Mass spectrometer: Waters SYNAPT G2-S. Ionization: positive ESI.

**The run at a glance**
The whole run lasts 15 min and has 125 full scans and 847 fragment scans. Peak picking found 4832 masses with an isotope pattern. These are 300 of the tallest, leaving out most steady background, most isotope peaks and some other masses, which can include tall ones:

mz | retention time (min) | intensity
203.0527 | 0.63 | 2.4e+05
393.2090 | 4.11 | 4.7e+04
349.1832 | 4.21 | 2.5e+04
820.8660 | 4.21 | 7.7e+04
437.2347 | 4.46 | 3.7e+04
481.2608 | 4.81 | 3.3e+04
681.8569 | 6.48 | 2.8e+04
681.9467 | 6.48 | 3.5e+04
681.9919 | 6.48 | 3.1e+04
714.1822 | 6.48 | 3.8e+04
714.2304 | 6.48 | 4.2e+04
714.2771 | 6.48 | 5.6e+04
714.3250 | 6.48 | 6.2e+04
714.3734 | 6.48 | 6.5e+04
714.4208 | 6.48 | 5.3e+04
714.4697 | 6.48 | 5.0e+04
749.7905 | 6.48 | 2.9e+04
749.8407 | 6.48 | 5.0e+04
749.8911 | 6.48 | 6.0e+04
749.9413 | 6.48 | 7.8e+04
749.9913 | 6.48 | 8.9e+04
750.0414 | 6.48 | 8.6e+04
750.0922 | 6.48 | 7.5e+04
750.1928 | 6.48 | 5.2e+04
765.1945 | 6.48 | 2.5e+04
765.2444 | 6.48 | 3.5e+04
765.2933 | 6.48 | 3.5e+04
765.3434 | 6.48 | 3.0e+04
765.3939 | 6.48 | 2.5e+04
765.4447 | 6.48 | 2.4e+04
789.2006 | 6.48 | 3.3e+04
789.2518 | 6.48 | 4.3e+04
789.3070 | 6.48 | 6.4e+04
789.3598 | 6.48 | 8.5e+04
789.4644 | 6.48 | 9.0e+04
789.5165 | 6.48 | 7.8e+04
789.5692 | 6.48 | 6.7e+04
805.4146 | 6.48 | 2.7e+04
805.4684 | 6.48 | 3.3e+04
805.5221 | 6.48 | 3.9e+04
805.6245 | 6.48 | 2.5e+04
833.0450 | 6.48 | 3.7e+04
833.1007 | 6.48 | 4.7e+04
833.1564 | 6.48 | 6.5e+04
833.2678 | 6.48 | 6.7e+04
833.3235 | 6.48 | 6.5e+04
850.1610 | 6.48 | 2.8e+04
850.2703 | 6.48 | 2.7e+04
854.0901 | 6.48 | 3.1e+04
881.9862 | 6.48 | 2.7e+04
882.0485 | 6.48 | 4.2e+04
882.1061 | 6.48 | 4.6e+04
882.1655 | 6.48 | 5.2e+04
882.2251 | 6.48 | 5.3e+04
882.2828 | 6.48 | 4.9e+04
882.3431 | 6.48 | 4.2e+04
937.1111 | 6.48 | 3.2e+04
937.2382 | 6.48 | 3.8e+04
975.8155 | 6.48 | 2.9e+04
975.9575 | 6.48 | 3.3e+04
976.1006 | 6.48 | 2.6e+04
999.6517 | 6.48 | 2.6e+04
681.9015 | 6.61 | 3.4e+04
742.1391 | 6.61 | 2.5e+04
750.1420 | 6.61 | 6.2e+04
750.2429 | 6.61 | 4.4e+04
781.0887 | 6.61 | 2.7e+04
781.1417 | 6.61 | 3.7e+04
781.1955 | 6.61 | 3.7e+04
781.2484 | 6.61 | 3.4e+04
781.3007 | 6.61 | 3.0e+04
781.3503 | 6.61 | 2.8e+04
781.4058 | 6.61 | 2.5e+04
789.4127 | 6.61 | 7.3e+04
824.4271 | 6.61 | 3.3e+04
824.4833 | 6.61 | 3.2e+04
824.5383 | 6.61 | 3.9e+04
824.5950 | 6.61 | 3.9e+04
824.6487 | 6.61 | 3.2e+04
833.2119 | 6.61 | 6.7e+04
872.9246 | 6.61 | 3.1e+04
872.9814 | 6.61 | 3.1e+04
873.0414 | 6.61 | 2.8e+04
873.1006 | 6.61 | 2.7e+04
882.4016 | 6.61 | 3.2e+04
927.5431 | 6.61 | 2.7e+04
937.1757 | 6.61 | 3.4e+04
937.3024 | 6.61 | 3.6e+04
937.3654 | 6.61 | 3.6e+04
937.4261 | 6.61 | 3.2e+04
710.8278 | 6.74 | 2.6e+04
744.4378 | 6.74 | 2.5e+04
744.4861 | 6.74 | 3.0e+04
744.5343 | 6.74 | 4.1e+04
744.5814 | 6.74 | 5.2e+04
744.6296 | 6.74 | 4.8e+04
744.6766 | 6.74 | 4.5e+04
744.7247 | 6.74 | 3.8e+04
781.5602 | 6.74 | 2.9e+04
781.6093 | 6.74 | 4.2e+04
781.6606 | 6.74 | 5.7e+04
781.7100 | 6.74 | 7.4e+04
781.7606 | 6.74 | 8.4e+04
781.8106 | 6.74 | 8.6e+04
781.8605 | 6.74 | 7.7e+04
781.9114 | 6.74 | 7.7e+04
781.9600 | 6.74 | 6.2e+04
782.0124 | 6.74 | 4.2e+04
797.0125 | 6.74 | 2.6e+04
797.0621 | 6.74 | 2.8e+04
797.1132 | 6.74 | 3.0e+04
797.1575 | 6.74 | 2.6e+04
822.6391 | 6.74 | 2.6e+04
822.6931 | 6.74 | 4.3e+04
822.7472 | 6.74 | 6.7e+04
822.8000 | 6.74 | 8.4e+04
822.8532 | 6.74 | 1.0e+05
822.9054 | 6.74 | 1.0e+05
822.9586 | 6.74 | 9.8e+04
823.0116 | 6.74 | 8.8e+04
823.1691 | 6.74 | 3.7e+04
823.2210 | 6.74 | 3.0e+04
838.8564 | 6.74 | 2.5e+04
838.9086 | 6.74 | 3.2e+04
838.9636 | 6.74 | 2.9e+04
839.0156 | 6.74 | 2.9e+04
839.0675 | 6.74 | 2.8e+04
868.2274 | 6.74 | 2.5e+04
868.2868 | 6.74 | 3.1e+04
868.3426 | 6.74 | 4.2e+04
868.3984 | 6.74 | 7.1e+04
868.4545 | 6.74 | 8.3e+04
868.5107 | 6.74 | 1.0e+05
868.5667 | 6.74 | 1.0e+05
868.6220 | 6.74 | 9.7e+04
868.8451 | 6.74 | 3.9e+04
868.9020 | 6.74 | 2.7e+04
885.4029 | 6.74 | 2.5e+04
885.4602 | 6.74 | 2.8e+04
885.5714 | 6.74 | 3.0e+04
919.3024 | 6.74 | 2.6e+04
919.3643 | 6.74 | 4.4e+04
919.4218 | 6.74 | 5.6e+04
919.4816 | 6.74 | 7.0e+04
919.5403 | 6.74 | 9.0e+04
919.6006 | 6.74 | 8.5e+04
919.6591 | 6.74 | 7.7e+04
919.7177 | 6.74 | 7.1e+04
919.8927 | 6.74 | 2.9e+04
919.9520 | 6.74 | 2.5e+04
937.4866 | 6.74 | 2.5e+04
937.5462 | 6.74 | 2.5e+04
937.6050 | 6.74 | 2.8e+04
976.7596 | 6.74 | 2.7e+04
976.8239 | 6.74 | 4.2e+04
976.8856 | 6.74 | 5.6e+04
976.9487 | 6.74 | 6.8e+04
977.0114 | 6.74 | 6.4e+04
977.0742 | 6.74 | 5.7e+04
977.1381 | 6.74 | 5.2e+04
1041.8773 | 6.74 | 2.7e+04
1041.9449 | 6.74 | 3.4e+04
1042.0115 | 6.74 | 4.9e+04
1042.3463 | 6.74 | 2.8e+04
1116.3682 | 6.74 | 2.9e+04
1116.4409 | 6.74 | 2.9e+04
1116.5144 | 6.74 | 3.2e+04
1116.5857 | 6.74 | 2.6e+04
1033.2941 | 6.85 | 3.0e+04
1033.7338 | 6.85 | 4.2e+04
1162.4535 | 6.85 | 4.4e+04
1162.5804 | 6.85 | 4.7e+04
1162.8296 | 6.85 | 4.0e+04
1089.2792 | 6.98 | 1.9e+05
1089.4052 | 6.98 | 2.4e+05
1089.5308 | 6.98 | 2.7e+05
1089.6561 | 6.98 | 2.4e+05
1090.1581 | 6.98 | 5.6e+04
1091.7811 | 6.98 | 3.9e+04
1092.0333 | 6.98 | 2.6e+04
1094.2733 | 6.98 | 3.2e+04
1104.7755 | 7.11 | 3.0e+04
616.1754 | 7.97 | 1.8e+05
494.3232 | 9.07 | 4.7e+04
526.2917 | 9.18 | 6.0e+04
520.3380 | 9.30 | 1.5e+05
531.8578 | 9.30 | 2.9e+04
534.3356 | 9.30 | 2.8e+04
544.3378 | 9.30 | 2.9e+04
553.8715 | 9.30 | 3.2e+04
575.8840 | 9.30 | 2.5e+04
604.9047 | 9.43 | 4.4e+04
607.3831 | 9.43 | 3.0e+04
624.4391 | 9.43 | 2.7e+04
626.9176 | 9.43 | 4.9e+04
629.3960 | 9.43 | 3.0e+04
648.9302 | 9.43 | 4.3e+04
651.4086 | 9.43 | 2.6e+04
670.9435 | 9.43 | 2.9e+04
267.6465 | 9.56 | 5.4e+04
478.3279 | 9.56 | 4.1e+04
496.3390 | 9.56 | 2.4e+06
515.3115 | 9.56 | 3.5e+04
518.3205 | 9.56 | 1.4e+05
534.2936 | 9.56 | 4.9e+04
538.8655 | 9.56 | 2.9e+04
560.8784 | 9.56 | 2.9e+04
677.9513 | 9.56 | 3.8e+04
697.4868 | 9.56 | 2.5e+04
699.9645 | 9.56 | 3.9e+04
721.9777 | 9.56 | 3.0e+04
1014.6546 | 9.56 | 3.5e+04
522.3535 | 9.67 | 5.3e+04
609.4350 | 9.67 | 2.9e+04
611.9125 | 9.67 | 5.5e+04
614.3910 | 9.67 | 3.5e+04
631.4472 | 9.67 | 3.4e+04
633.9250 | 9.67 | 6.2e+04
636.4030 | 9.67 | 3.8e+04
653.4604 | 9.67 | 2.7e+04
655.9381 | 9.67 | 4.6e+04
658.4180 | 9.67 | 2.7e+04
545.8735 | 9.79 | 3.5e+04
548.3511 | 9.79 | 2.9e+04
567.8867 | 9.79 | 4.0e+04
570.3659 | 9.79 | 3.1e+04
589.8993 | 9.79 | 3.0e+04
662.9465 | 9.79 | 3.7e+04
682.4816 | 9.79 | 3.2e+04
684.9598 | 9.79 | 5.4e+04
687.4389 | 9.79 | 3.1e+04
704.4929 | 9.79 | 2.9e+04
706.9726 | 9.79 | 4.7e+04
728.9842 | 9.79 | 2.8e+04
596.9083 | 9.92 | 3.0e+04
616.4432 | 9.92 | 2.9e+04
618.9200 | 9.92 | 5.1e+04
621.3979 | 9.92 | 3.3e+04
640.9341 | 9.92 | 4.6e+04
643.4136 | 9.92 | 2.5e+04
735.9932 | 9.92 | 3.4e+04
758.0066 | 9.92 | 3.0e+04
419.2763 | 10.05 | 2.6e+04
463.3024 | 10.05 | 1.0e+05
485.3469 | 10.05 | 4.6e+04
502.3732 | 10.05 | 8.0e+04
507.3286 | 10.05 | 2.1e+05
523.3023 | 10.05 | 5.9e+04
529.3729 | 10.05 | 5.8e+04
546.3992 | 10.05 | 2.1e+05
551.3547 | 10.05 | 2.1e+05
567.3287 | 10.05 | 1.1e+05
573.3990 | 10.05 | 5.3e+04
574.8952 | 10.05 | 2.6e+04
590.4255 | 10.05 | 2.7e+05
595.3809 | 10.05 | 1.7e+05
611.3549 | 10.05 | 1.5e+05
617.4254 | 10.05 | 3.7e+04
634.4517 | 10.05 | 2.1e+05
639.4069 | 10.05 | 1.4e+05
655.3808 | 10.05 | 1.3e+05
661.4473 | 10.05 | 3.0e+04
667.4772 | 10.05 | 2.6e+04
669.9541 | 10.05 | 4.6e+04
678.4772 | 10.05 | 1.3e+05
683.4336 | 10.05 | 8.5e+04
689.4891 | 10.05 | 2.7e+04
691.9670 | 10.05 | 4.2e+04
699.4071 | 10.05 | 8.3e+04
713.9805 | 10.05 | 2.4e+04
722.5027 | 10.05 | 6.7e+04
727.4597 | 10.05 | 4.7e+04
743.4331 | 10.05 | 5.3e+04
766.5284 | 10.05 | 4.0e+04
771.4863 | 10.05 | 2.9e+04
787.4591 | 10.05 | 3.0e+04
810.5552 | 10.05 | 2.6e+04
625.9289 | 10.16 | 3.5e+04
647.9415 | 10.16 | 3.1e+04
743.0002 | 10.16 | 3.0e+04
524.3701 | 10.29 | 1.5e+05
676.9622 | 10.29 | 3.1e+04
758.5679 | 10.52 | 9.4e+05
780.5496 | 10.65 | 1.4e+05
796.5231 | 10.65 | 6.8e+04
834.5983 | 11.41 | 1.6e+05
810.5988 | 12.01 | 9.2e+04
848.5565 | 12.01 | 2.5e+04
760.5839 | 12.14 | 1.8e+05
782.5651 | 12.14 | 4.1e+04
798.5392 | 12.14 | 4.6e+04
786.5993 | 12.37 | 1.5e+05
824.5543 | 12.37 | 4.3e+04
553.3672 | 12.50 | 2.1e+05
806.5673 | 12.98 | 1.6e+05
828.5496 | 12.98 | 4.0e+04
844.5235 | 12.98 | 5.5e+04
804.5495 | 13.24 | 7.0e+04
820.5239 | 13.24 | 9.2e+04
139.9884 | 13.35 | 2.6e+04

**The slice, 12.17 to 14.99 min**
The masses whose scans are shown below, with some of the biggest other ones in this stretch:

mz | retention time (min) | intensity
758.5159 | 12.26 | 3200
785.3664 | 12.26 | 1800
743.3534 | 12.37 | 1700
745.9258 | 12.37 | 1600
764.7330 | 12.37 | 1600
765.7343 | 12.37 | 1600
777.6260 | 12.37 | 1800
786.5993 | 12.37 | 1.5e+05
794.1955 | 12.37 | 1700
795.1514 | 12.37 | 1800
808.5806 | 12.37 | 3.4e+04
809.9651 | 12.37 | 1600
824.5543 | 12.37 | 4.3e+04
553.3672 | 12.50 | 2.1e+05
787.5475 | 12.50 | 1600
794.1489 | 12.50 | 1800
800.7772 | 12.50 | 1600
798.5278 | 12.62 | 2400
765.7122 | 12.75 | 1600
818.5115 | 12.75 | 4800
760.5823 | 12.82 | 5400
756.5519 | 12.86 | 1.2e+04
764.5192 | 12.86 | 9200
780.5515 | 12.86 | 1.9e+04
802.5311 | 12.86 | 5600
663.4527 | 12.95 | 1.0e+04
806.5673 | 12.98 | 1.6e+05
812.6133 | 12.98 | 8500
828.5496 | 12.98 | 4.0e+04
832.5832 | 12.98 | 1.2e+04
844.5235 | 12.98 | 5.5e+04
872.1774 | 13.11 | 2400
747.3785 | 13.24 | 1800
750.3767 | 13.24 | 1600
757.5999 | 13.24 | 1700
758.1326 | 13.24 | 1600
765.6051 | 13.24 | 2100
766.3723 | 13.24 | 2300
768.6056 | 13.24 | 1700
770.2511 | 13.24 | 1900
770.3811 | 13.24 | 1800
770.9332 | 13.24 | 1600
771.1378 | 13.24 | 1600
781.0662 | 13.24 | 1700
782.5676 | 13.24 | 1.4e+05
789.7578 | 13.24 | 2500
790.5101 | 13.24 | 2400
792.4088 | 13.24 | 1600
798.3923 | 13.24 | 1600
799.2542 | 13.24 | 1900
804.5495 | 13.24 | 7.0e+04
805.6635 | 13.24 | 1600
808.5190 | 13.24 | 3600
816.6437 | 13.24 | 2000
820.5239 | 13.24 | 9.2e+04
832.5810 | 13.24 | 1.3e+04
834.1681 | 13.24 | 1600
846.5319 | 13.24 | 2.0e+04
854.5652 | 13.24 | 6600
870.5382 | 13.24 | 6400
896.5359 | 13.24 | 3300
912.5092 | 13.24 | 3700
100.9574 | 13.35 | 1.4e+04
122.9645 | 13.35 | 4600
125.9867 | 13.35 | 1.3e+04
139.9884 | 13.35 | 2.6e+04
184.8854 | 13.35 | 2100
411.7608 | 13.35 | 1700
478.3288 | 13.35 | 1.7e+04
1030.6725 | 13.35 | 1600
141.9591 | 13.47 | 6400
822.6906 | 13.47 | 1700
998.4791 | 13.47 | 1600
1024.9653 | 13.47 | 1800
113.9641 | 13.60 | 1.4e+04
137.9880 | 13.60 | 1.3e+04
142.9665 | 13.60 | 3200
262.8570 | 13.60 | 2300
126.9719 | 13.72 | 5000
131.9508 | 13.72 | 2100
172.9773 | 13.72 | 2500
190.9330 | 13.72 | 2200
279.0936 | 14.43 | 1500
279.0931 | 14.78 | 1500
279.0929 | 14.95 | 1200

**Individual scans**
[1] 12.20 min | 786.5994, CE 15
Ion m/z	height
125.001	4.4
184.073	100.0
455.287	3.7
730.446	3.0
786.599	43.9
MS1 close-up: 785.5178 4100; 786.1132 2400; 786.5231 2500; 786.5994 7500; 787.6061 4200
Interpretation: Composition C44H85NO8P+; not identified further. Confidence 0.97. Class: Glycerophospholipids.
Fragment ions:
  125.001: C2H6O4P+
  184.073: C5H15NO4P+
  786.599: precursor

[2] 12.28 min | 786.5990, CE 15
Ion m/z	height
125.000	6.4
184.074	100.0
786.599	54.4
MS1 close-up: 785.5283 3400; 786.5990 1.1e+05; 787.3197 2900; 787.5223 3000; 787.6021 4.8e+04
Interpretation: Composition C44H85NO8P+; not identified further. Confidence 1.00. Class: Glycerophospholipids.
Fragment ions:
  125.000: C2H6O4P+
  184.074: C5H15NO4P+
  786.599: precursor

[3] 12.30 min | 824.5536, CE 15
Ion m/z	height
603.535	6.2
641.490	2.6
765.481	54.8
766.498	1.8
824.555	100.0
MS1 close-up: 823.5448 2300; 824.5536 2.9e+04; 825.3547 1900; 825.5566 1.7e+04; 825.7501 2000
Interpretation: Elutes with scan 1, and the two masses fit one molecule, C44H84NO8P, as [M+H]+ there and [M+K]+ here. Likely the lipid PC 36:2 (C44H84NO8P, [M+K]+). Another ion of the same compound would help confirm this. Confidence 0.76. The spectrum may be mixed.
Fragment ions:
  765.481: C41H75KO8P+ (C3H9N lost)
  824.555: precursor

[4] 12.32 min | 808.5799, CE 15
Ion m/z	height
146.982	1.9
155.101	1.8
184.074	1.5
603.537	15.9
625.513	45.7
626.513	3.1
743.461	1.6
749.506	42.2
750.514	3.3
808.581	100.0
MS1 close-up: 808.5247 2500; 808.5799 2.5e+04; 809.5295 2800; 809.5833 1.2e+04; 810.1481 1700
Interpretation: Elutes with scan 3, and the two masses fit one molecule, C44H84NO8P, as [M+K]+ there and [M+Na]+ here. That would make the ion C44H84NNaO8P+.
Fragment ions:
  146.982: C2H5NaO4P+
  749.506: C41H75NaO8P+ (C3H9N lost)
  808.581: precursor

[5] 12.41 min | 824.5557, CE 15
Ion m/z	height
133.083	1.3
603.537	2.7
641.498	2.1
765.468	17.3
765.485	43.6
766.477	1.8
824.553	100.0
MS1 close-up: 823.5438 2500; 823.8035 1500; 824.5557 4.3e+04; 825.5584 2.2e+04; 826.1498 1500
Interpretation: This mass peaks at the same time as that of scan 1, and together they fit one molecule, C44H84NO8P, as [M+H]+ there and [M+K]+ here. Likely the lipid PC 36:2 (C44H84NO8P, [M+K]+). Another ion of the same compound would help confirm this. Confidence 0.84.
Fragment ions:
  765.485: C41H75KO8P+ (C3H9N lost)
  766.477: C40H74KNO8P+ (C4H10 lost)
  824.553: precursor

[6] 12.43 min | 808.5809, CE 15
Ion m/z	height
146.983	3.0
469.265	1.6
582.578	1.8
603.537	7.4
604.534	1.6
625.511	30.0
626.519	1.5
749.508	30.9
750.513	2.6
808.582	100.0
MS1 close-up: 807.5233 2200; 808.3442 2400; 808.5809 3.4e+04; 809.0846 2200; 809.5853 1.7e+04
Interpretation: Comes out with scan 3, and together they fit one molecule, C44H84NO8P, as [M+K]+ there and [M+Na]+ here. So this ion is probably C44H84NNaO8P+.
Fragment ions:
  146.983: C2H5NaO4P+
  604.534: C38H70NO4+
  749.508: C41H75NaO8P+ (C3H9N lost)
  808.582: precursor

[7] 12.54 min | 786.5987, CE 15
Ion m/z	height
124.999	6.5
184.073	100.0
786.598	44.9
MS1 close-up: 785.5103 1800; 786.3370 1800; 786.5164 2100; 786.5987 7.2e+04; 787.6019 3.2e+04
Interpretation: This mass peaks at the same time as that of scan 3, and together they fit one molecule, C44H84NO8P, as [M+K]+ there and [M+H]+ here. That would make the ion C44H85NO8P+.
Fragment ions:
  124.999: C2H6O4P+
  184.073: C5H15NO4P+
  786.598: precursor

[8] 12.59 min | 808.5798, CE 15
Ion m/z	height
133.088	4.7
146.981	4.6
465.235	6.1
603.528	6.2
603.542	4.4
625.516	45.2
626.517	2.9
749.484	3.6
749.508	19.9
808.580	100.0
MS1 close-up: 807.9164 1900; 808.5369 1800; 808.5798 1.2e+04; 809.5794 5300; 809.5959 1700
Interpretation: This mass peaks at the same time as that of scan 3, and together they fit one molecule, C44H84NO8P, as [M+K]+ there and [M+Na]+ here. A weak lead: PC 36:2, C44H84NO8P, [M+Na]+. Confidence 0.58. The spectrum may be mixed.
Fragment ions:
  146.981: C2H5NaO4P+
  465.235: C23H39NaO6P+
  749.508: C41H75NaO8P+ (C3H9N lost)
  808.580: precursor

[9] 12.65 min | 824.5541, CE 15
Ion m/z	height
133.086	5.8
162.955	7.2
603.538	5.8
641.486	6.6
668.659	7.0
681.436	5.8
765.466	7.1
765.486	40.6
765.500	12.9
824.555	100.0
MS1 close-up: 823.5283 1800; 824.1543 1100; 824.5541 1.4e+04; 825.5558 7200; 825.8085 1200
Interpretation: This mass peaks at the same time as that of scan 1, and the two masses fit one molecule, C44H84NO8P, as [M+H]+ there and [M+K]+ here. The ion is then C44H84KNO8P+.
Fragment ions:
  162.955: C2H5KO4P+
  765.486: C41H75KO8P+ (C3H9N lost)
  824.555: precursor

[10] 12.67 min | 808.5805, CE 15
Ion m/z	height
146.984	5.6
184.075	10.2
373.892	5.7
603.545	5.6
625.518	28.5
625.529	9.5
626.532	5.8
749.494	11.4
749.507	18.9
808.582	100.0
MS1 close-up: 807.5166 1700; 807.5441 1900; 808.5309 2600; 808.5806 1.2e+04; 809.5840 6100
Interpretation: This mass peaks at the same time as that of scan 3, and the two masses fit one molecule, C44H84NO8P, as [M+K]+ there and [M+Na]+ here. Likely the lipid PC 36:2 (C44H84NO8P, [M+Na]+). Another ion of the same compound would help confirm this. Confidence 0.81. The spectrum may be mixed.
Fragment ions:
  146.984: C4H4O4P+
  749.507: C41H75NaO8P+ (C3H9N lost)
  808.582: precursor

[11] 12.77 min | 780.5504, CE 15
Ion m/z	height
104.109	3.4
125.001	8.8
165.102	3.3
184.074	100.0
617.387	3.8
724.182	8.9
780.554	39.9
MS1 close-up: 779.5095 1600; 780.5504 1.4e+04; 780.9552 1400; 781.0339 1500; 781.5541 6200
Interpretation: Likely the lipid PC 36:5 (C44H78NO8P, [M+H]+). A better scan would help confirm this. Confidence 0.75. The spectrum may be mixed.
Fragment ions:
  125.001: C2H6O4P+
  184.074: C5H15NO4P+
  780.554: precursor

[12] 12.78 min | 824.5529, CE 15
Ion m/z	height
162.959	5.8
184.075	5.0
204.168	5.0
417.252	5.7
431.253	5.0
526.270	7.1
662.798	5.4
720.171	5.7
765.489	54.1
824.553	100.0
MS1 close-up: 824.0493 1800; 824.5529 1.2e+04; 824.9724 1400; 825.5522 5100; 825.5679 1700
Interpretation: This mass peaks at the same time as that of scan 1, and the two masses fit one molecule, C44H84NO8P, as [M+H]+ there and [M+K]+ here. A weak lead: PC 36:2, C44H84NO8P, [M+K]+. Another ion of the same compound would help confirm this. Confidence 0.57. The spectrum may be mixed.
Fragment ions:
  526.270: C25H46KNO6P+
  765.489: C41H75KO8P+ (C3H9N lost)
  824.553: precursor

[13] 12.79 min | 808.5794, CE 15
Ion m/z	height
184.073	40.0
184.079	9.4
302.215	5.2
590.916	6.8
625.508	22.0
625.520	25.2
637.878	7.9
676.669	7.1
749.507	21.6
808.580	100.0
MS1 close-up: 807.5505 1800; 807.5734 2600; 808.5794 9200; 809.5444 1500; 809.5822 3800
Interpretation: This mass peaks at the same time as that of scan 3, and together they fit one molecule, C44H84NO8P, as [M+K]+ there and [M+Na]+ here. That would make the ion C44H84NNaO8P+.
Fragment ions:
  749.507: C41H75NaO8P+ (C3H9N lost)
  808.580: precursor

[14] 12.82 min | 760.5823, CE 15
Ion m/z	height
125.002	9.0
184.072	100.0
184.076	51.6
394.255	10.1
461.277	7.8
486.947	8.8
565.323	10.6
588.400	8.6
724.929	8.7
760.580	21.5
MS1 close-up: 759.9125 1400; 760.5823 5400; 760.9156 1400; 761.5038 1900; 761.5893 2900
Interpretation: Ion formula probably C42H83NO8P+. Confidence 0.57. Class: Glycerophospholipids. The spectrum may be mixed.
Fragment ions:
  184.072: C5H15NO4P+
  184.076: C12H10NO+
  588.400: C31H59NO7P+
  760.580: precursor

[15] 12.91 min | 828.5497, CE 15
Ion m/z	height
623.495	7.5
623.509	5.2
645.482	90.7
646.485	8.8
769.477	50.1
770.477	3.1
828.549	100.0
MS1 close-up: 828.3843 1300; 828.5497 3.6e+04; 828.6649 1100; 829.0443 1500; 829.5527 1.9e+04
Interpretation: Composition C46H80NNaO8P+; not identified further. Confidence 0.98. Class: Glycerophospholipids.
Fragment ions:
  769.477: C43H71NaO8P+ (C3H9N lost)
  828.549: precursor

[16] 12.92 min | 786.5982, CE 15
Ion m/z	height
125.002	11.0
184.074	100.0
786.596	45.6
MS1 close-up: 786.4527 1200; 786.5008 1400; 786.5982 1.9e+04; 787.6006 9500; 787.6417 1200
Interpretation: This mass peaks at the same time as that of scan 3, and the two masses fit one molecule, C44H84NO8P, as [M+K]+ there and [M+H]+ here. That would make the ion C44H85NO8P+.
Fragment ions:
  184.074: C5H15NO4P+
  786.596: precursor

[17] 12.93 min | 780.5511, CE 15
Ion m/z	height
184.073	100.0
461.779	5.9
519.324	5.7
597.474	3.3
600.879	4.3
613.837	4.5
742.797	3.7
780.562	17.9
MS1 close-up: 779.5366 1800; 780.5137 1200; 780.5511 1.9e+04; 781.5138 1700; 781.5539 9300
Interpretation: Likely the lipid PC 36:5 (C44H78NO8P, [M+H]+). Confidence 0.82. The spectrum may be mixed.
Fragment ions:
  184.073: C5H15NO4P+
  519.324: C30H48O5P+
  780.562: precursor

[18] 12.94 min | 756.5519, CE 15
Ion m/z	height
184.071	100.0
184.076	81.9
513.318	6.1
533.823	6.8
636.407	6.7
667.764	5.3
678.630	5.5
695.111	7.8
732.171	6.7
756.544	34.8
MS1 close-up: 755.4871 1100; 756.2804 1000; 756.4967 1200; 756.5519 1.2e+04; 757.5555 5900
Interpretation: Ion formula probably C42H79NO8P+. The spectrum may be mixed.

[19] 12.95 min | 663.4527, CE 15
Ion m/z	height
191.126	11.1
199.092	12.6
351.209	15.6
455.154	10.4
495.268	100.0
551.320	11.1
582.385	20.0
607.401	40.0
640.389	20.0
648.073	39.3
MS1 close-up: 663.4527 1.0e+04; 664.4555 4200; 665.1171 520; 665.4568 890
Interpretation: Composition C42H64O4P+; not identified further.

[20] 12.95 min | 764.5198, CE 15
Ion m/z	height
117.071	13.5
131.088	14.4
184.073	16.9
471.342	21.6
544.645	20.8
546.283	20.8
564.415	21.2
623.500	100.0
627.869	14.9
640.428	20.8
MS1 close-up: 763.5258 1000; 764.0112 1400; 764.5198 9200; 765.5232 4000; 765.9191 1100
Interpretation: Ion formula probably C43H75NO8P+. The spectrum may be mixed.

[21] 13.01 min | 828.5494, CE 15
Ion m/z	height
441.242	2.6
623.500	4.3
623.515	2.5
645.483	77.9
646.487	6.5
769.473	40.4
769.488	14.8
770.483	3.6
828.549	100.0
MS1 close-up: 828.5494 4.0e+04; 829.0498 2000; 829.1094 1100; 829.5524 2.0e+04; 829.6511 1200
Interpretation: Likely formula C46H80NO8P ([M+Na]+, ion C46H80NNaO8P+). Confidence 0.86. Class: Glycerophospholipids.
Fragment ions:
  769.473: C43H71NaO8P+ (C3H9N lost)
  828.549: precursor

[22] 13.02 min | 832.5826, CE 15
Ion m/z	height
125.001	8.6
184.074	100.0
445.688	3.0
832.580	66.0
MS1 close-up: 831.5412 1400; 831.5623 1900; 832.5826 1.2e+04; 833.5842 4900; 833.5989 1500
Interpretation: Likely the lipid PC 40:7 (C48H82NO8P, [M+H]+). Confidence 0.89. The spectrum may be mixed.
Fragment ions:
  125.001: C2H6O4P+
  832.580: precursor

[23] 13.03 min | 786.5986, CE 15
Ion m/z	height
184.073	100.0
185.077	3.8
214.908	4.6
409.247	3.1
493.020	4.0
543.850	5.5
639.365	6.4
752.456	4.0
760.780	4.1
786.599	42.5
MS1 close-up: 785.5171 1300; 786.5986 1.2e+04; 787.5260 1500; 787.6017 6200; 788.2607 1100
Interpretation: This mass peaks at the same time as that of scan 3, and together they fit one molecule, C44H84NO8P, as [M+K]+ there and [M+H]+ here. That would make the ion C44H85NO8P+.
Fragment ions:
  184.073: C5H15NO4P+
  786.599: precursor

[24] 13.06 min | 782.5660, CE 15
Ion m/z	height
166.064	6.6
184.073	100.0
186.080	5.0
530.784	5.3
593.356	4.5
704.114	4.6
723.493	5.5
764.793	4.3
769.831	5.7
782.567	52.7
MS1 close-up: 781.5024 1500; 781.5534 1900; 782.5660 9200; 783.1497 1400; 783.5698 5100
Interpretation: Likely the lipid PC 36:4 (C44H80NO8P, [M+H]+). Confidence 0.74. The spectrum may be mixed.
Fragment ions:
  184.073: C5H15NO4P+
  723.493: C41H72O8P+ (C3H9N lost)
  782.567: precursor

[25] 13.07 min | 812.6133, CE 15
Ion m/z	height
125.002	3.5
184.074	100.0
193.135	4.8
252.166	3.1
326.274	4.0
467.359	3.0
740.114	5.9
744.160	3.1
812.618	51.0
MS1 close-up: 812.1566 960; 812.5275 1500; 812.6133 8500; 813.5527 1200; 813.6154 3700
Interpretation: Likely the lipid PC 38:3 (C46H86NO8P, [M+H]+). Confidence 0.74. The spectrum may be mixed.
Fragment ions:
  184.074: C5H15NO4P+
  812.618: precursor

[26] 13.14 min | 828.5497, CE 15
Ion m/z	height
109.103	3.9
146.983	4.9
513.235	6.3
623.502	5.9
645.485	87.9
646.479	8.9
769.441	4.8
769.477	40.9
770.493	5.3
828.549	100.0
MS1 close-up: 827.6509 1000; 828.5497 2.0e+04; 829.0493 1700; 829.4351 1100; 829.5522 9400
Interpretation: Likely formula C46H80NO8P ([M+Na]+, ion C46H80NNaO8P+). Confidence 0.85. Class: Glycerophospholipids. A better scan would help confirm this.
Fragment ions:
  109.103: C8H13+
  146.983: C2H5NaO4P+
  513.235: C27H39NaO6P+
  769.477: C43H71NaO8P+ (C3H9N lost)
  828.549: precursor

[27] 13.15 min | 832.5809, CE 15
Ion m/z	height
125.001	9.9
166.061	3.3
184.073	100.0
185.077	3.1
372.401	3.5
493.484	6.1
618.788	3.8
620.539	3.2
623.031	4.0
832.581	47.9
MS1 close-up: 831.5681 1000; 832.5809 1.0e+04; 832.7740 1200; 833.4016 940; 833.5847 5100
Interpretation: Likely formula C48H82NO8P ([M+H]+, ion C48H83NO8P+). Confidence 0.91. Class: Glycerophospholipids.
Fragment ions:
  125.001: C2H6O4P+
  184.073: C5H15NO4P+
  832.581: precursor

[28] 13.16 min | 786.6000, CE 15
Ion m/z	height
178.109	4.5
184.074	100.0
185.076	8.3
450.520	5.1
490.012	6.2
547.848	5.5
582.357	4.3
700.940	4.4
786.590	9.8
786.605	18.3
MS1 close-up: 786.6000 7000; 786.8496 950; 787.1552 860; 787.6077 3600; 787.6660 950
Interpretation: This mass peaks at the same time as that of scan 3, and the two masses fit one molecule, C44H84NO8P, as [M+K]+ there and [M+H]+ here. The ion is then C44H85NO8P+.
Fragment ions:
  178.109: C7H16NO4+
  184.074: C5H15NO4P+
  786.605: precursor

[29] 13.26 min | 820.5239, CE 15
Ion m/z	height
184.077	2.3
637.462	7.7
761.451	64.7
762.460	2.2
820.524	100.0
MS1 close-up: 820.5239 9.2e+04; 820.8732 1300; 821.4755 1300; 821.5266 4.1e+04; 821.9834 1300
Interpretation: Comes out with scan 24, and together they fit one molecule, C44H80NO8P, as [M+H]+ there and [M+K]+ here. From this scan alone: Ion formula probably C42H81KNNaO8P+. Another ion of the same compound would help confirm this. Confidence 0.69.
Fragment ions:
  761.451: C39H72KNaO8P+ (C3H9N lost)
  820.524: precursor

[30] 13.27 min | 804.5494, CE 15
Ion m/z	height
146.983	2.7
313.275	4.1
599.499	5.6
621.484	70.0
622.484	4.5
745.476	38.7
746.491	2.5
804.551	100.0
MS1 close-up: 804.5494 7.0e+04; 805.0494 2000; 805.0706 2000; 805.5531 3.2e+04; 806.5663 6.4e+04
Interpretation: This mass peaks at the same time as that of scan 24, and the two masses fit one molecule, C44H80NO8P, as [M+H]+ there and [M+Na]+ here. The ion is then C44H80NNaO8P+.
Fragment ions:
  313.275: C19H37O3+
  745.476: C41H71NaO8P+ (C3H9N lost)
  804.551: precursor

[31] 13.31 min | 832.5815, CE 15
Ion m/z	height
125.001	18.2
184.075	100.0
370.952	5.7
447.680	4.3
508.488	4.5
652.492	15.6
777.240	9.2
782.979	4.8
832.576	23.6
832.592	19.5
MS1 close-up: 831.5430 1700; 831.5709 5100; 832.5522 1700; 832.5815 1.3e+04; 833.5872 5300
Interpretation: Ion formula probably C48H83NO8P+. Confidence 0.58. The spectrum may be mixed.
Fragment ions:
  125.001: C2H6O4P+
  508.488: C36H62N+
  832.576: precursor
  832.592: precursor

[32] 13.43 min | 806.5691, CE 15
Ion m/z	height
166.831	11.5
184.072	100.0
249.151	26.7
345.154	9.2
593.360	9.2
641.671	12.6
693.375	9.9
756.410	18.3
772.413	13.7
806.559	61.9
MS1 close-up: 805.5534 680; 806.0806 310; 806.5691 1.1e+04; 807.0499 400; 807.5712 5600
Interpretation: This mass peaks at the same time as that of scan 21, and the two masses fit one molecule, C46H80NO8P, as [M+Na]+ there and [M+H]+ here. phosphatidylcholine; PC 38:6; C46H80NO8P; [M+H]+.
Fragment ions:
  184.072: C5H15NO4P+
  593.360: C33H54O7P+

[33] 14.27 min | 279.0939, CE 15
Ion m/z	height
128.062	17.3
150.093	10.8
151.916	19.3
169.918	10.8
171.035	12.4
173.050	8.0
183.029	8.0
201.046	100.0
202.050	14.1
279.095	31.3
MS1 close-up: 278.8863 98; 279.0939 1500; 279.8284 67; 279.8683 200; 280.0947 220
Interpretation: [M+H]+ of C18H15OP; a weak lead is Triphenylphosphine oxide, O=P(c1ccccc1)(c1ccccc1)c1ccccc1 or something close to it. Confidence 0.53. Class: Benzene and substituted derivatives.
Fragment ions:
  201.046: C12H10OP+ (C6H6 lost)
  279.095: precursor
Structure candidates for C18H15OP [M+H]+, most likely first:
  36% Triphenylphosphine oxide, O=P(c1ccccc1)(c1ccccc1)c1ccccc1
  64% other

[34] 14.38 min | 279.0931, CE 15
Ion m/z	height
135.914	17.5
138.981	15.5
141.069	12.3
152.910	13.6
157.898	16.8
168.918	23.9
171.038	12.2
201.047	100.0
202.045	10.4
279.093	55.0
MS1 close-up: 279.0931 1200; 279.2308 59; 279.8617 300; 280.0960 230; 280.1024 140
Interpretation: [M+H]+ of C18H15OP; a weak lead is Triphenylphosphine oxide, O=P(c1ccccc1)(c1ccccc1)c1ccccc1 or something close to it.

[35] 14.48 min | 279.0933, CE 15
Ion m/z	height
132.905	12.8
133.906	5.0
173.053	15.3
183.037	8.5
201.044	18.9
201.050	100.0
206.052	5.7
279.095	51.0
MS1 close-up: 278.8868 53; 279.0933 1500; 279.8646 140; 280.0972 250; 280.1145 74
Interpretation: Composition C18H16OP+; not identified further. A better scan would help confirm this. Some main peaks are unassigned, so the spectrum may be mixed.

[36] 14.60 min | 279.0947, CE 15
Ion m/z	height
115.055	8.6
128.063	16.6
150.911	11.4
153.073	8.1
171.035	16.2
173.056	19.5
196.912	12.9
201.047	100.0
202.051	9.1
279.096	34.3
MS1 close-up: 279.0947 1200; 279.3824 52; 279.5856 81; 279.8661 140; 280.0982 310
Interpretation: [M+H]+ of C18H15OP, probably Triphenylphosphine oxide, O=P(c1ccccc1)(c1ccccc1)c1ccccc1. Confidence 0.79. Class: Benzene and substituted derivatives.
Fragment ions:
  201.047: C12H10OP+ (*P(=O)(c1ccccc1)c1ccccc1)
  279.096: precursor
Structure candidates for C18H15OP [M+H]+, most likely first:
  79% Triphenylphosphine oxide, O=P(c1ccccc1)(c1ccccc1)c1ccccc1
  21% other

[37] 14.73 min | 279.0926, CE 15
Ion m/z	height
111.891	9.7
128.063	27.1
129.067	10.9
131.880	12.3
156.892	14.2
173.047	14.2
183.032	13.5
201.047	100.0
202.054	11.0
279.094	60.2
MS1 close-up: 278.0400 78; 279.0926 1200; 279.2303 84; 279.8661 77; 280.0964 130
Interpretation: Tentatively Triphenylphosphine oxide, O=P(c1ccccc1)(c1ccccc1)c1ccccc1 (C18H15OP, [M+H]+). Confidence 0.58. Class: Benzene and substituted derivatives. A better scan would help confirm this.
Fragment ions:
  201.047: C12H10OP+ (C6H6 lost)
  279.094: precursor
Structure candidates for C18H15OP [M+H]+, most likely first:
  58% Triphenylphosphine oxide, O=P(c1ccccc1)(c1ccccc1)c1ccccc1
  42% other

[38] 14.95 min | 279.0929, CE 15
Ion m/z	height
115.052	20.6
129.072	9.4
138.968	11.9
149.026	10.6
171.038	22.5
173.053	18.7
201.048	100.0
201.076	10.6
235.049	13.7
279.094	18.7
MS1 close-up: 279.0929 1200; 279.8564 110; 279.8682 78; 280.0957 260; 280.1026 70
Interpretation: Tentatively Triphenylphosphine oxide, O=P(c1ccccc1)(c1ccccc1)c1ccccc1 (C18H15OP, [M+H]+). Confidence 0.58. Class: Benzene and substituted derivatives. A better scan would help confirm this.
Fragment ions:
  201.048: C12H10OP+ (C6H6 lost)
  279.094: precursor
Structure candidates for C18H15OP [M+H]+, most likely first:
  58% Triphenylphosphine oxide, O=P(c1ccccc1)(c1ccccc1)c1ccccc1
  42% other

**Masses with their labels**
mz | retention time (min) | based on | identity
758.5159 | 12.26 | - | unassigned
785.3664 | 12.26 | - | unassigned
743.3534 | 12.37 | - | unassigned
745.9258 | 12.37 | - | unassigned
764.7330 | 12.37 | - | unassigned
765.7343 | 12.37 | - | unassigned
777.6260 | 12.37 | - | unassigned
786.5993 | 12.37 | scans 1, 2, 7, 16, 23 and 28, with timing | probably [M+H]+ of the molecule that gives 824.5543 (likely PC 36:2)
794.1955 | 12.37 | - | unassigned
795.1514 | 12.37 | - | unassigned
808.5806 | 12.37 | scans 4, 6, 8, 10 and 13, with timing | probably [M+Na]+ of the molecule that gives 824.5543 (likely PC 36:2)
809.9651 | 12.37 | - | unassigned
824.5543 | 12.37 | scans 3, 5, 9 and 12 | likely PC 36:2, C44H84NO8P [M+K]+ (the spectrum may be mixed)
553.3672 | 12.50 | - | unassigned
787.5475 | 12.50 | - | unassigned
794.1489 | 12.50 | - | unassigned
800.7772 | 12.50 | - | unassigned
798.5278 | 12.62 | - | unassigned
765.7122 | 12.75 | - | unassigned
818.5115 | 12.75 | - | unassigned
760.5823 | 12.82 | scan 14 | tentatively C42H83NO8P+ (the spectrum may be mixed)
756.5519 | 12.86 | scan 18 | tentatively C42H79NO8P+ (the spectrum may be mixed)
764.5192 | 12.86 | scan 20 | tentatively C43H75NO8P+ (the spectrum may be mixed)
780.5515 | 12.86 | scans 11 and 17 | likely PC 36:5, C44H78NO8P [M+H]+ (the spectrum may be mixed)
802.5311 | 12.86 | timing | probably [M+Na]+ of the molecule that gives 780.5515 (likely PC 36:5)
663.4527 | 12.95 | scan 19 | probably C42H64O4P+
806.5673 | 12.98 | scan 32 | PC 38:6, C46H80NO8P [M+H]+
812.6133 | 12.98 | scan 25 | likely PC 38:3, C46H86NO8P [M+H]+ (the spectrum may be mixed)
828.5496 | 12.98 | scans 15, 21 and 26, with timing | probably [M+Na]+ of the molecule that gives 806.5673 (PC 38:6)
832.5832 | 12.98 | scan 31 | tentatively C48H83NO8P+ (the spectrum may be mixed)
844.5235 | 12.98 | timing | probably [M+K]+ of the molecule that gives 806.5673 (PC 38:6)
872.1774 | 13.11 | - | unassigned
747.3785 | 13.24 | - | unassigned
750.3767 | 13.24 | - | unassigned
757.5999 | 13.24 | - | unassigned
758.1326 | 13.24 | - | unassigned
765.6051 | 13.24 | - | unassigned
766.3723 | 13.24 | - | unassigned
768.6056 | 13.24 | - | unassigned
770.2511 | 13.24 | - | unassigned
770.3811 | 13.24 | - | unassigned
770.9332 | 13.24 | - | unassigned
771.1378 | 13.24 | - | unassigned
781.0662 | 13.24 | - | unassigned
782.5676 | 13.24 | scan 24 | likely PC 36:4, C44H80NO8P [M+H]+ (the spectrum may be mixed)
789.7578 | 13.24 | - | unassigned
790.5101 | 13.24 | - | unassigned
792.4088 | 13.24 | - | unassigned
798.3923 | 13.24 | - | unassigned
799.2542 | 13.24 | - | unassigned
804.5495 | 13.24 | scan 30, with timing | probably [M+Na]+ of the molecule that gives 782.5676 (likely PC 36:4)
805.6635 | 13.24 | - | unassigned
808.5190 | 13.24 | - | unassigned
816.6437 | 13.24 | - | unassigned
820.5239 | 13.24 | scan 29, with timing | tentatively C42H81KNNaO8P+, though it may just be [M+K]+ of the molecule that gives 782.5676 (likely PC 36:4)
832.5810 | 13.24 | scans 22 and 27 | likely PC 40:7, C48H82NO8P [M+H]+ (the spectrum may be mixed)
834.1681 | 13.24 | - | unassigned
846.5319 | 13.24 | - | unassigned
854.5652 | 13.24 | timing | probably [M+Na]+ of the molecule that gives 832.5810 (likely PC 40:7)
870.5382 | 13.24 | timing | probably [M+K]+ of the molecule that gives 832.5810 (likely PC 40:7)
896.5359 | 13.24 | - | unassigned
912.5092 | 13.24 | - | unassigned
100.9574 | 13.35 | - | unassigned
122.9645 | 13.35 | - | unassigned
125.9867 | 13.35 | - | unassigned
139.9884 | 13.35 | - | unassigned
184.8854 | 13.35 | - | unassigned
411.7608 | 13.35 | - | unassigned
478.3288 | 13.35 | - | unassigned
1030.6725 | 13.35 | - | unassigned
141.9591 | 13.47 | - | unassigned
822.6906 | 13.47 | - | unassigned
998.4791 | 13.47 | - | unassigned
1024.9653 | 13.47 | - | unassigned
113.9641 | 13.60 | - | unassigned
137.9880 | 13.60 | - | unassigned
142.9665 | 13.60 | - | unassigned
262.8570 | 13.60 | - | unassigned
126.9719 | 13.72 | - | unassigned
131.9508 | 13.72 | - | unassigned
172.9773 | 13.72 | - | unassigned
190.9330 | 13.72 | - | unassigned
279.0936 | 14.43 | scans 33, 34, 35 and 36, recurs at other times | likely Triphenylphosphine oxide, C18H15OP [M+H]+, usually a lab contaminant (perhaps background, or a peak's tail)
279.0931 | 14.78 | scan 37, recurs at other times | tentatively Triphenylphosphine oxide, C18H15OP [M+H]+, usually a lab contaminant (perhaps background, or a peak's tail)
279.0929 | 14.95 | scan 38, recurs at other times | tentatively Triphenylphosphine oxide, C18H15OP [M+H]+, usually a lab contaminant (perhaps background, or a peak's tail)

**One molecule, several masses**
- At 12.37 min, 3 masses probably come from one molecule, likely PC 36:2 (C44H84NO8P): 824.5543 [M+K]+, 786.5993 [M+H]+ and 808.5806 [M+Na]+.
- At 12.86 min, 2 masses probably come from one molecule, likely PC 36:5 (C44H78NO8P): 780.5515 [M+H]+ and 802.5311 [M+Na]+.
- At 12.98 min, 3 masses probably come from one molecule, PC 38:6 (C46H80NO8P): 806.5673 [M+H]+, 828.5496 [M+Na]+ and 844.5235 [M+K]+.
- At 13.24 min, 2 masses probably come from one molecule, likely PC 36:4 (C44H80NO8P): 782.5676 [M+H]+ and 804.5495 [M+Na]+.
- At 13.24 min, 3 masses probably come from one molecule, likely PC 40:7 (C48H82NO8P): 832.5810 [M+H]+, 854.5652 [M+Na]+ and 870.5382 [M+K]+.